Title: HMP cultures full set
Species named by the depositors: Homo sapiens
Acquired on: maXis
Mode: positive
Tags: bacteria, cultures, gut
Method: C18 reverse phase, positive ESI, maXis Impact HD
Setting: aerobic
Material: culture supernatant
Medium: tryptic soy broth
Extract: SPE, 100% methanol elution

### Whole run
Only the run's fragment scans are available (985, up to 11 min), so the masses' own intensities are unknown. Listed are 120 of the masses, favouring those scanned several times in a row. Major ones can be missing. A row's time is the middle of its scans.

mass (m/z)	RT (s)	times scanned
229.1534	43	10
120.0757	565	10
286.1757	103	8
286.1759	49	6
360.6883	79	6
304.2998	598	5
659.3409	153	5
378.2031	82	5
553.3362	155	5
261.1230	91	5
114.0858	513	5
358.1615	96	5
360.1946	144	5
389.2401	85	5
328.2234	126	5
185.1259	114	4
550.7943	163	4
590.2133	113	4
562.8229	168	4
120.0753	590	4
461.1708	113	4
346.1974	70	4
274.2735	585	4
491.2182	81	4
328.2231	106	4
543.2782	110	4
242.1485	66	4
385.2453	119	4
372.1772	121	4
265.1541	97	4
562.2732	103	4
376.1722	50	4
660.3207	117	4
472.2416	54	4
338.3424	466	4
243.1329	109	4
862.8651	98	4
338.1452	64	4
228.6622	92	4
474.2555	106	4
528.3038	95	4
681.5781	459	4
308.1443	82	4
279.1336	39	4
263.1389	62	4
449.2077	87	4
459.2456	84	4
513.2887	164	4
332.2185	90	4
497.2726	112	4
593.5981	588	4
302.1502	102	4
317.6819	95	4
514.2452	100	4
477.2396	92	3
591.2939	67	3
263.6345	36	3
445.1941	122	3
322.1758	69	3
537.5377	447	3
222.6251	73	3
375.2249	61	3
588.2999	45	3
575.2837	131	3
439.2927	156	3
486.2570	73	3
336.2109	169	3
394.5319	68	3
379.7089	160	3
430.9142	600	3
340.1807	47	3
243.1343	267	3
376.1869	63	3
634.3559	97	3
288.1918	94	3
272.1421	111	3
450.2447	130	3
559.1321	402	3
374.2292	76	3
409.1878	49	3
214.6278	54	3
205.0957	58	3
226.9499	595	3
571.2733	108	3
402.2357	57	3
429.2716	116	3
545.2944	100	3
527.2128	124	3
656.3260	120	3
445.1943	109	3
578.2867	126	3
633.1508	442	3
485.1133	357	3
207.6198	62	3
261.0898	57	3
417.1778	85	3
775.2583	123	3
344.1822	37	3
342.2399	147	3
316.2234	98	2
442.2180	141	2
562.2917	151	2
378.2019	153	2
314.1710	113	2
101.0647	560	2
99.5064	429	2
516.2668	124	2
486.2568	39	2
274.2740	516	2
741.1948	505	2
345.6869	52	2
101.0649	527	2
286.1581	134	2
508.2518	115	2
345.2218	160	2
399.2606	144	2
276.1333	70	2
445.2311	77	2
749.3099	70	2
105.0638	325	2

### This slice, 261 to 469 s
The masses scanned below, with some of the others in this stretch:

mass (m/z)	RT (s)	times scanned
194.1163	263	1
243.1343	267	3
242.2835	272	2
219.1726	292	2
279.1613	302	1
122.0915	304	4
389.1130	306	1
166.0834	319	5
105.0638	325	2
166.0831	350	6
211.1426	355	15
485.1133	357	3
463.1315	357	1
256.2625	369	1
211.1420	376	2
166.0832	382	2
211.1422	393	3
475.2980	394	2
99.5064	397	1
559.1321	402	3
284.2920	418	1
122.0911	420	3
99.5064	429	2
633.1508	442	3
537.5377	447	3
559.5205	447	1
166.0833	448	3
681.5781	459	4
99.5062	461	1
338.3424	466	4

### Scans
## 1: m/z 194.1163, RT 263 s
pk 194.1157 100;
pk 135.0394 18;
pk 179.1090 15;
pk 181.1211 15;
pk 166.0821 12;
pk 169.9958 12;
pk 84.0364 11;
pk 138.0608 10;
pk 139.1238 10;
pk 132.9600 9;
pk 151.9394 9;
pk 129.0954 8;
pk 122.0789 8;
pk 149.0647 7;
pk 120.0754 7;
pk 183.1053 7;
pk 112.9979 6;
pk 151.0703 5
Tentative composition C11H16NO2+. The call may need more than this one scan.

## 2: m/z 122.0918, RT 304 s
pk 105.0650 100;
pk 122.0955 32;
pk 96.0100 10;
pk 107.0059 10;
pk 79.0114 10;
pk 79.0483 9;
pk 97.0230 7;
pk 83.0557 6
Losses from the precursor: NH3 to 105.0650. Fragments with one fitting formula: 105.0650 C3H9N2O2+. Ranked ion formulas (unconfirmed): C3H12N3O2+, score 0.75. The first would be C3H11N3O2 as [M+H]+. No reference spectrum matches.

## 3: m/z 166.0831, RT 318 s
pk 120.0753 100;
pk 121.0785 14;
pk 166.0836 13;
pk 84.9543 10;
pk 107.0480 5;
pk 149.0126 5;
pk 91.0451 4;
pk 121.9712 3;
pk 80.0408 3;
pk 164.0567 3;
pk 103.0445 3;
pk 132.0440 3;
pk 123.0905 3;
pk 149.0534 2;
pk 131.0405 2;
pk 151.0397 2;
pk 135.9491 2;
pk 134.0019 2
Ranked ion formulas (unconfirmed): C4H12N3O4+, score 0.08. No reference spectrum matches.

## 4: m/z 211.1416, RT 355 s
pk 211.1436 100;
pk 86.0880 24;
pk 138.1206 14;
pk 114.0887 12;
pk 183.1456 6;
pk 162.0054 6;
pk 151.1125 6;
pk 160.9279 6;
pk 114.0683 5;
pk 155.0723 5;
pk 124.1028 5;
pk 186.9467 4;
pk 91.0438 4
Losses from the precursor: CO to 183.1456. No formula scored well. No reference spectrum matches.

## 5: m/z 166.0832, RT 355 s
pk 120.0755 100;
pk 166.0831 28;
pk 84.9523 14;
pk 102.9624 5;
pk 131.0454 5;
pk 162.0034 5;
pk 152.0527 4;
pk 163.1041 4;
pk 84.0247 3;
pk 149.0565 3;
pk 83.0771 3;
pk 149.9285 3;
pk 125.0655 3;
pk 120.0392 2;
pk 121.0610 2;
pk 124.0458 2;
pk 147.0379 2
Ranked ion formulas (unconfirmed): C4H12N3O4+, score 0.50. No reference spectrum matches.

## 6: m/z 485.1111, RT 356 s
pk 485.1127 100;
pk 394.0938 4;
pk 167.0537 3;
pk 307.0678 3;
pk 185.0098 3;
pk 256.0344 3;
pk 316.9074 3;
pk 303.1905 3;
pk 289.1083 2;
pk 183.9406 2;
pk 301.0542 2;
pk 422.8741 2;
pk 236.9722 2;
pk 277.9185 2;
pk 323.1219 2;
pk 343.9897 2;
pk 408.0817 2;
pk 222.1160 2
Tentative composition C23H21F3N2NaO3S+. Another ion of the same compound would help confirm this. Confidence 0.80.
Peak formulas, by exact mass: m/z 167.0537 C6H12FO2S+; m/z 485.1127 precursor

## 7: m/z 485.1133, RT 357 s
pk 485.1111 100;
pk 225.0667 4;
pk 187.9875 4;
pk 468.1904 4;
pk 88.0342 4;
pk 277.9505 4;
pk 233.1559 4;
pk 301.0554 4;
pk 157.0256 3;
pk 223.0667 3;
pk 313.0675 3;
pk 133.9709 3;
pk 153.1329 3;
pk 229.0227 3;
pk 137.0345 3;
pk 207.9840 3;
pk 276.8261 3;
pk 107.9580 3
Tentative composition C23H21F3N2NaO3S+. Another ion of the same compound would help confirm this. Confidence 0.57.
Peak formulas, by exact mass: m/z 133.9709 C3HFNO2S+; m/z 485.1111 precursor

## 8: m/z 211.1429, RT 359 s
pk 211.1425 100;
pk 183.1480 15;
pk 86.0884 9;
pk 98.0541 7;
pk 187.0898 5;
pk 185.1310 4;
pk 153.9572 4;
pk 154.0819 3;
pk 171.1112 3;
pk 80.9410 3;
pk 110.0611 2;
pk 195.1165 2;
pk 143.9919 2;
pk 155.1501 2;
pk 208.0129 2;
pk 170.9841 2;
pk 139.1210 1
Ion formula C11H19N2O2+; adduct and structure open. This scan alone may not settle the call.

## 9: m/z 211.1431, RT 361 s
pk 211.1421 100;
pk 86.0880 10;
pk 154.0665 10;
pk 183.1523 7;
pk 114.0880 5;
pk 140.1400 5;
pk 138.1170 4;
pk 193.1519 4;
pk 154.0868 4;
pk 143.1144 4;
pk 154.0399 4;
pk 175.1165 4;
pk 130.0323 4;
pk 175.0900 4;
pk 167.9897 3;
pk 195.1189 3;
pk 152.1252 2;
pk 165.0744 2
Ion formula C11H19N2O2+; adduct and structure open. This scan alone may not settle the call.

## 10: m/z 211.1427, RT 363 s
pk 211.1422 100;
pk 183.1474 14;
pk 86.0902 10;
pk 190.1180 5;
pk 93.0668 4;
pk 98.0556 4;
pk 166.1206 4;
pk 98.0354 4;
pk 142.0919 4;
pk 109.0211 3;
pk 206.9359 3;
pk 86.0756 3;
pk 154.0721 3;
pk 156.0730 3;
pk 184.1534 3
Ion formula C11H19N2O2+; adduct and structure open. This scan alone may not settle the call.

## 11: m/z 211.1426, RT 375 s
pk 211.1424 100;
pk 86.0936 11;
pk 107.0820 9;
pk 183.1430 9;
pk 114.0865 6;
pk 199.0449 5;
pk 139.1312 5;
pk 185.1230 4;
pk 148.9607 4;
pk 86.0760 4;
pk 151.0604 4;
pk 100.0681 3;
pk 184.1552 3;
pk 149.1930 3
Ion formula C11H19N2O2+; adduct and structure open. This scan alone may not settle the call.

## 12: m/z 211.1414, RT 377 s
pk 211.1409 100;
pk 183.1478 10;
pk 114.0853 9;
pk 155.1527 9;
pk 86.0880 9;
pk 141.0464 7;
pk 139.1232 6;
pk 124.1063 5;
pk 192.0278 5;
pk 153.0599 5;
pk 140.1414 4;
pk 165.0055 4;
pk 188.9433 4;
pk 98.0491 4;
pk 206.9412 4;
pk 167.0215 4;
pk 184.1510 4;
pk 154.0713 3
Fragments with one fitting formula: 155.1527 C9H19N2+, 139.1232 C8H15N2+. No formula scored well. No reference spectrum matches.

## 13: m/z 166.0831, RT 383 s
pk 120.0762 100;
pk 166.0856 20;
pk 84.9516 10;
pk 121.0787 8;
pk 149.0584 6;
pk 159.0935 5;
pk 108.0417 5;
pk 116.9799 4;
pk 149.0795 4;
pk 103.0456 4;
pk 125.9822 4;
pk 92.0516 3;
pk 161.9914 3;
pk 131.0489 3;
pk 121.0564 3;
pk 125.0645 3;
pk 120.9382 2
Losses from the precursor: CH2O2 to 120.0762. Ranked ion formulas (unconfirmed): C4H12N3O4+, score 0.40. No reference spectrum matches.

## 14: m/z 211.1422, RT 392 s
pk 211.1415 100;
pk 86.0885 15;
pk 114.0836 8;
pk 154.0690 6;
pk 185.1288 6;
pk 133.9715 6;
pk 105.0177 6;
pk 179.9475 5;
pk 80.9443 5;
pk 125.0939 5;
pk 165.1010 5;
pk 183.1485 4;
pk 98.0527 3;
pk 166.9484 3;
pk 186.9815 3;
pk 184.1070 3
Losses from the precursor: C2H6O to 165.1010. No formula scored well. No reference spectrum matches.

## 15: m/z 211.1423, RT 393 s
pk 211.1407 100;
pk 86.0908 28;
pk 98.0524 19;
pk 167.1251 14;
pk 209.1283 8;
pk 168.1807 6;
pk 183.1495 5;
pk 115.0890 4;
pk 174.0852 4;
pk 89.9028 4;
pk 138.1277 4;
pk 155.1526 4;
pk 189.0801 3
Fragments with one fitting formula: 155.1526 C9H19N2+, 138.1277 C9H16N+. No formula scored well. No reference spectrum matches.

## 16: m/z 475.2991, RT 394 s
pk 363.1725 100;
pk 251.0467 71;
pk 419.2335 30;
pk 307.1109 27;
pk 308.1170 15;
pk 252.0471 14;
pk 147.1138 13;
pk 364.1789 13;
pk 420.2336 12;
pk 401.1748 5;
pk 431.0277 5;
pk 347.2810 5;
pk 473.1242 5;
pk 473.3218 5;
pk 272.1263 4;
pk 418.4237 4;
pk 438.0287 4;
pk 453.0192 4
Likely formula C28H43O4P ([M+H]+, ion C28H44O4P+). Confidence 0.87. Class: Organic phosphoric acids and derivatives.
Peak formulas, by exact mass: m/z 308.1170 C16H21O4P+•; m/z 363.1725 C20H28O4P+; m/z 364.1789 C20H29O4P+•; m/z 419.2335 C24H36O4P+

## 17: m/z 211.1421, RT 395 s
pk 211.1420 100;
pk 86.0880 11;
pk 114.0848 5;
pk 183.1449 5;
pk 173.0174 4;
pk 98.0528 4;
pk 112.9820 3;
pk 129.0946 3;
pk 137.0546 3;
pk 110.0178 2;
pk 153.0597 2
Tentative composition C11H19N2O2+. This scan alone may not settle the call.

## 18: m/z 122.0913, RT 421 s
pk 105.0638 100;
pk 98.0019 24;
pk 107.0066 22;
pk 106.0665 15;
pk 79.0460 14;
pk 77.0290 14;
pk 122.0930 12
Tentative composition C3H12N3O2+. This scan alone may not settle the call.

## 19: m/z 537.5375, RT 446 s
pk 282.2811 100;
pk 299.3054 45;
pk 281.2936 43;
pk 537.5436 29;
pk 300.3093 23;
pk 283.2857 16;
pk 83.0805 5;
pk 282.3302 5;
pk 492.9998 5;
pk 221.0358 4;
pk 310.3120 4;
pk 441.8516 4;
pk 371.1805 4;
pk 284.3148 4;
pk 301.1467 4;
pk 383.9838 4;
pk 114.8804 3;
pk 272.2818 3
Ion formula C34H69N2O2+; adduct and structure open. This scan alone may not settle the call.

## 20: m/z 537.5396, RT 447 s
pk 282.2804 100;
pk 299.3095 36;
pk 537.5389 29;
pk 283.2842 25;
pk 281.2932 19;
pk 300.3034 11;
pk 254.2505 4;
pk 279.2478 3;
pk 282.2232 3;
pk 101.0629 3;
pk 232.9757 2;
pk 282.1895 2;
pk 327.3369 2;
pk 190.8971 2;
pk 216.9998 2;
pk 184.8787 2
Tentatively N-[2-(hexadecanoylamino)ethyl]hexadecanamide, CCCCCCCCCCCCCCCC(=O)NCCNC(=O)CCCCCCCCCCCCCCC or a related isomer (C34H68N2O2, [M+H]+). This scan alone may not settle the call. Confidence 0.61.
Peak formulas, by exact mass: m/z 281.2932 C18H37N2+; m/z 282.2804 C18H36NO+; m/z 537.5389 precursor

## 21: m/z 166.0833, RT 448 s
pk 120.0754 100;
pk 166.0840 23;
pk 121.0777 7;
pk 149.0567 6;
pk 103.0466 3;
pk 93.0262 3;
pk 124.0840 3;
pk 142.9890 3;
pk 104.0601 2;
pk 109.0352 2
Ranked ion formulas (unconfirmed): C4H12N3O4+, score 0.54. The first would be C4H11N3O4 as [M+H]+. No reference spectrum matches.

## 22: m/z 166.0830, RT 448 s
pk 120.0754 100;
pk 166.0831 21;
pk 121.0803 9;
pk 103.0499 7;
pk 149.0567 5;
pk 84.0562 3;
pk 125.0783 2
Ranked ion formulas (unconfirmed): C4H12N3O4+, score 0.74. The first would be C4H11N3O4 as [M+H]+. Under C4H12N3O4+: fragment formulas: 120.0754 C3H10N3O2+, 103.0499 C3H7N2O2+. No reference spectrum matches.

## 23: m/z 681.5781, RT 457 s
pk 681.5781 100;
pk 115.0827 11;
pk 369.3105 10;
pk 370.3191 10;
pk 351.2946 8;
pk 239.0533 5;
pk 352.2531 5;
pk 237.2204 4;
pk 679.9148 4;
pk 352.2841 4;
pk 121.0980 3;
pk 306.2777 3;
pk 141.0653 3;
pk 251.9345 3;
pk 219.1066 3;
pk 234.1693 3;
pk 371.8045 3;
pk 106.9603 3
Likely formula C40H76N2O6 ([M+H]+, ion C40H77N2O6+).

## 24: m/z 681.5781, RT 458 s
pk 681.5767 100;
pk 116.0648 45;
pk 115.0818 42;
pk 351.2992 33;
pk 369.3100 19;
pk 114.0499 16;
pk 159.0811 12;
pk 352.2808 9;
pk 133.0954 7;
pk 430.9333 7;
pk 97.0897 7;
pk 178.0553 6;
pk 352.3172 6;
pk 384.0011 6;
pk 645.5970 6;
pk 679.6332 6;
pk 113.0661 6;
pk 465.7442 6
Likely formula C40H76N2O6 ([M+H]+, ion C40H77N2O6+).

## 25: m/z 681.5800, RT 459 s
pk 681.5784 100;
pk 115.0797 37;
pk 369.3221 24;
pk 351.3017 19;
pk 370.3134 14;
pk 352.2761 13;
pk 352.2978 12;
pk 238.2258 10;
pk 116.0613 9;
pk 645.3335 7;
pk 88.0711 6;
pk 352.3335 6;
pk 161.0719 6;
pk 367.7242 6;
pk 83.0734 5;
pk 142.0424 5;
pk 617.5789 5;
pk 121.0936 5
Tentative composition C40H77N2O6+. This scan alone may not settle the call.

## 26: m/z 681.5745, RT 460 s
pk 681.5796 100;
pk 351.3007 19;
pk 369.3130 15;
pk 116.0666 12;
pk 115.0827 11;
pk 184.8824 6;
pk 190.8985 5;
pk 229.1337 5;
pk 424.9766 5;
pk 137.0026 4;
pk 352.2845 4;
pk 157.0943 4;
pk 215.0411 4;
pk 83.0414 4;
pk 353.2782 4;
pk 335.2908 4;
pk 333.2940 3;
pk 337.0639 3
Tentative composition C40H77N2O6+.

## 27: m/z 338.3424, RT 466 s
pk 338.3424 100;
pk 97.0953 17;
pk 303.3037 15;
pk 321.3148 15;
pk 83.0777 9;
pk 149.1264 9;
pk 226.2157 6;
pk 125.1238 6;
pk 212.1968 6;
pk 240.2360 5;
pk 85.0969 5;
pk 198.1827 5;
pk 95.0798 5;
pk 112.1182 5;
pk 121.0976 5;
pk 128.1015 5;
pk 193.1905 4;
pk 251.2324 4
Tentative composition C22H44NO+.

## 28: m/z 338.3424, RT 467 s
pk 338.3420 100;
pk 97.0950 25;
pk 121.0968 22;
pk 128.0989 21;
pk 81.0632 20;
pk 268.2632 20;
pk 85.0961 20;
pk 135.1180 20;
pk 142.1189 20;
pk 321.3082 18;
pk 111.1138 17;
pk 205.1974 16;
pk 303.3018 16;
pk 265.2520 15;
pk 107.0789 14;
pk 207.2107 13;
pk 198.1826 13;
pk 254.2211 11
Ion formula C22H44NO+; adduct and structure open. This scan alone may not settle the call. Much of the strong signal is not assigned to this ion.

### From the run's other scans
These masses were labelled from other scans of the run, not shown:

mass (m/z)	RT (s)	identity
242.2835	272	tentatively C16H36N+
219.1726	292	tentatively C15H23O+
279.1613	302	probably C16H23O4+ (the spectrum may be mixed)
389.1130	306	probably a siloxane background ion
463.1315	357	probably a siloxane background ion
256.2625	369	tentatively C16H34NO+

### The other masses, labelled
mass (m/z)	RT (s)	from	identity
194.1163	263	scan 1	tentatively C11H16NO2+
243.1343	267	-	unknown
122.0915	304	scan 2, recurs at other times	unknown (perhaps background, or a peak's tail)
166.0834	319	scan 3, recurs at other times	unknown (perhaps background, or a peak's tail)
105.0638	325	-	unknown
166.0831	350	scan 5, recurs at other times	unknown (perhaps background, or a peak's tail)
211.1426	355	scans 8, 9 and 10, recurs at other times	probably C11H19N2O2+ (perhaps background, or a peak's tail)
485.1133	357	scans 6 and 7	tentatively C23H21F3N2NaO3S+
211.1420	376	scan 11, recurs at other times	probably C11H19N2O2+ (perhaps background, or a peak's tail)
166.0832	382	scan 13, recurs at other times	unknown (perhaps background, or a peak's tail)
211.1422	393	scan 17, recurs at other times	tentatively C11H19N2O2+ (perhaps background, or a peak's tail)
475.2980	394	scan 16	probably C28H43O4P [M+H]+
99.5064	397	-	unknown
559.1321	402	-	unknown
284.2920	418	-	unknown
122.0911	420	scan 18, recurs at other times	tentatively C3H12N3O2+ (perhaps background, or a peak's tail)
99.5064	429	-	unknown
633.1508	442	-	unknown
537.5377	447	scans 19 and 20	tentatively N-[2-(hexadecanoylamino)ethyl]hexadecanamide or an isomer, C34H68N2O2 [M+H]+, usually a lab contaminant
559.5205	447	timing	probably [M+Na]+ of the molecule that gives 537.5377 (tentatively N-[2-(hexadecanoylamino)ethyl]hexadecanamide or an isomer), usually a lab contaminant
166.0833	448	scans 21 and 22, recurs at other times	unknown (perhaps background, or a peak's tail)
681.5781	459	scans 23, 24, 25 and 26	probably C40H76N2O6 [M+H]+
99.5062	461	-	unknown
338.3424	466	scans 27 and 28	tentatively C22H44NO+

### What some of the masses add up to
- At 447 s, 2 masses probably come from one molecule, tentatively N-[2-(hexadecanoylamino)ethyl]hexadecanamide or an isomer (C34H68N2O2), usually a lab contaminant: 537.5377 [M+H]+ and 559.5205 [M+Na]+.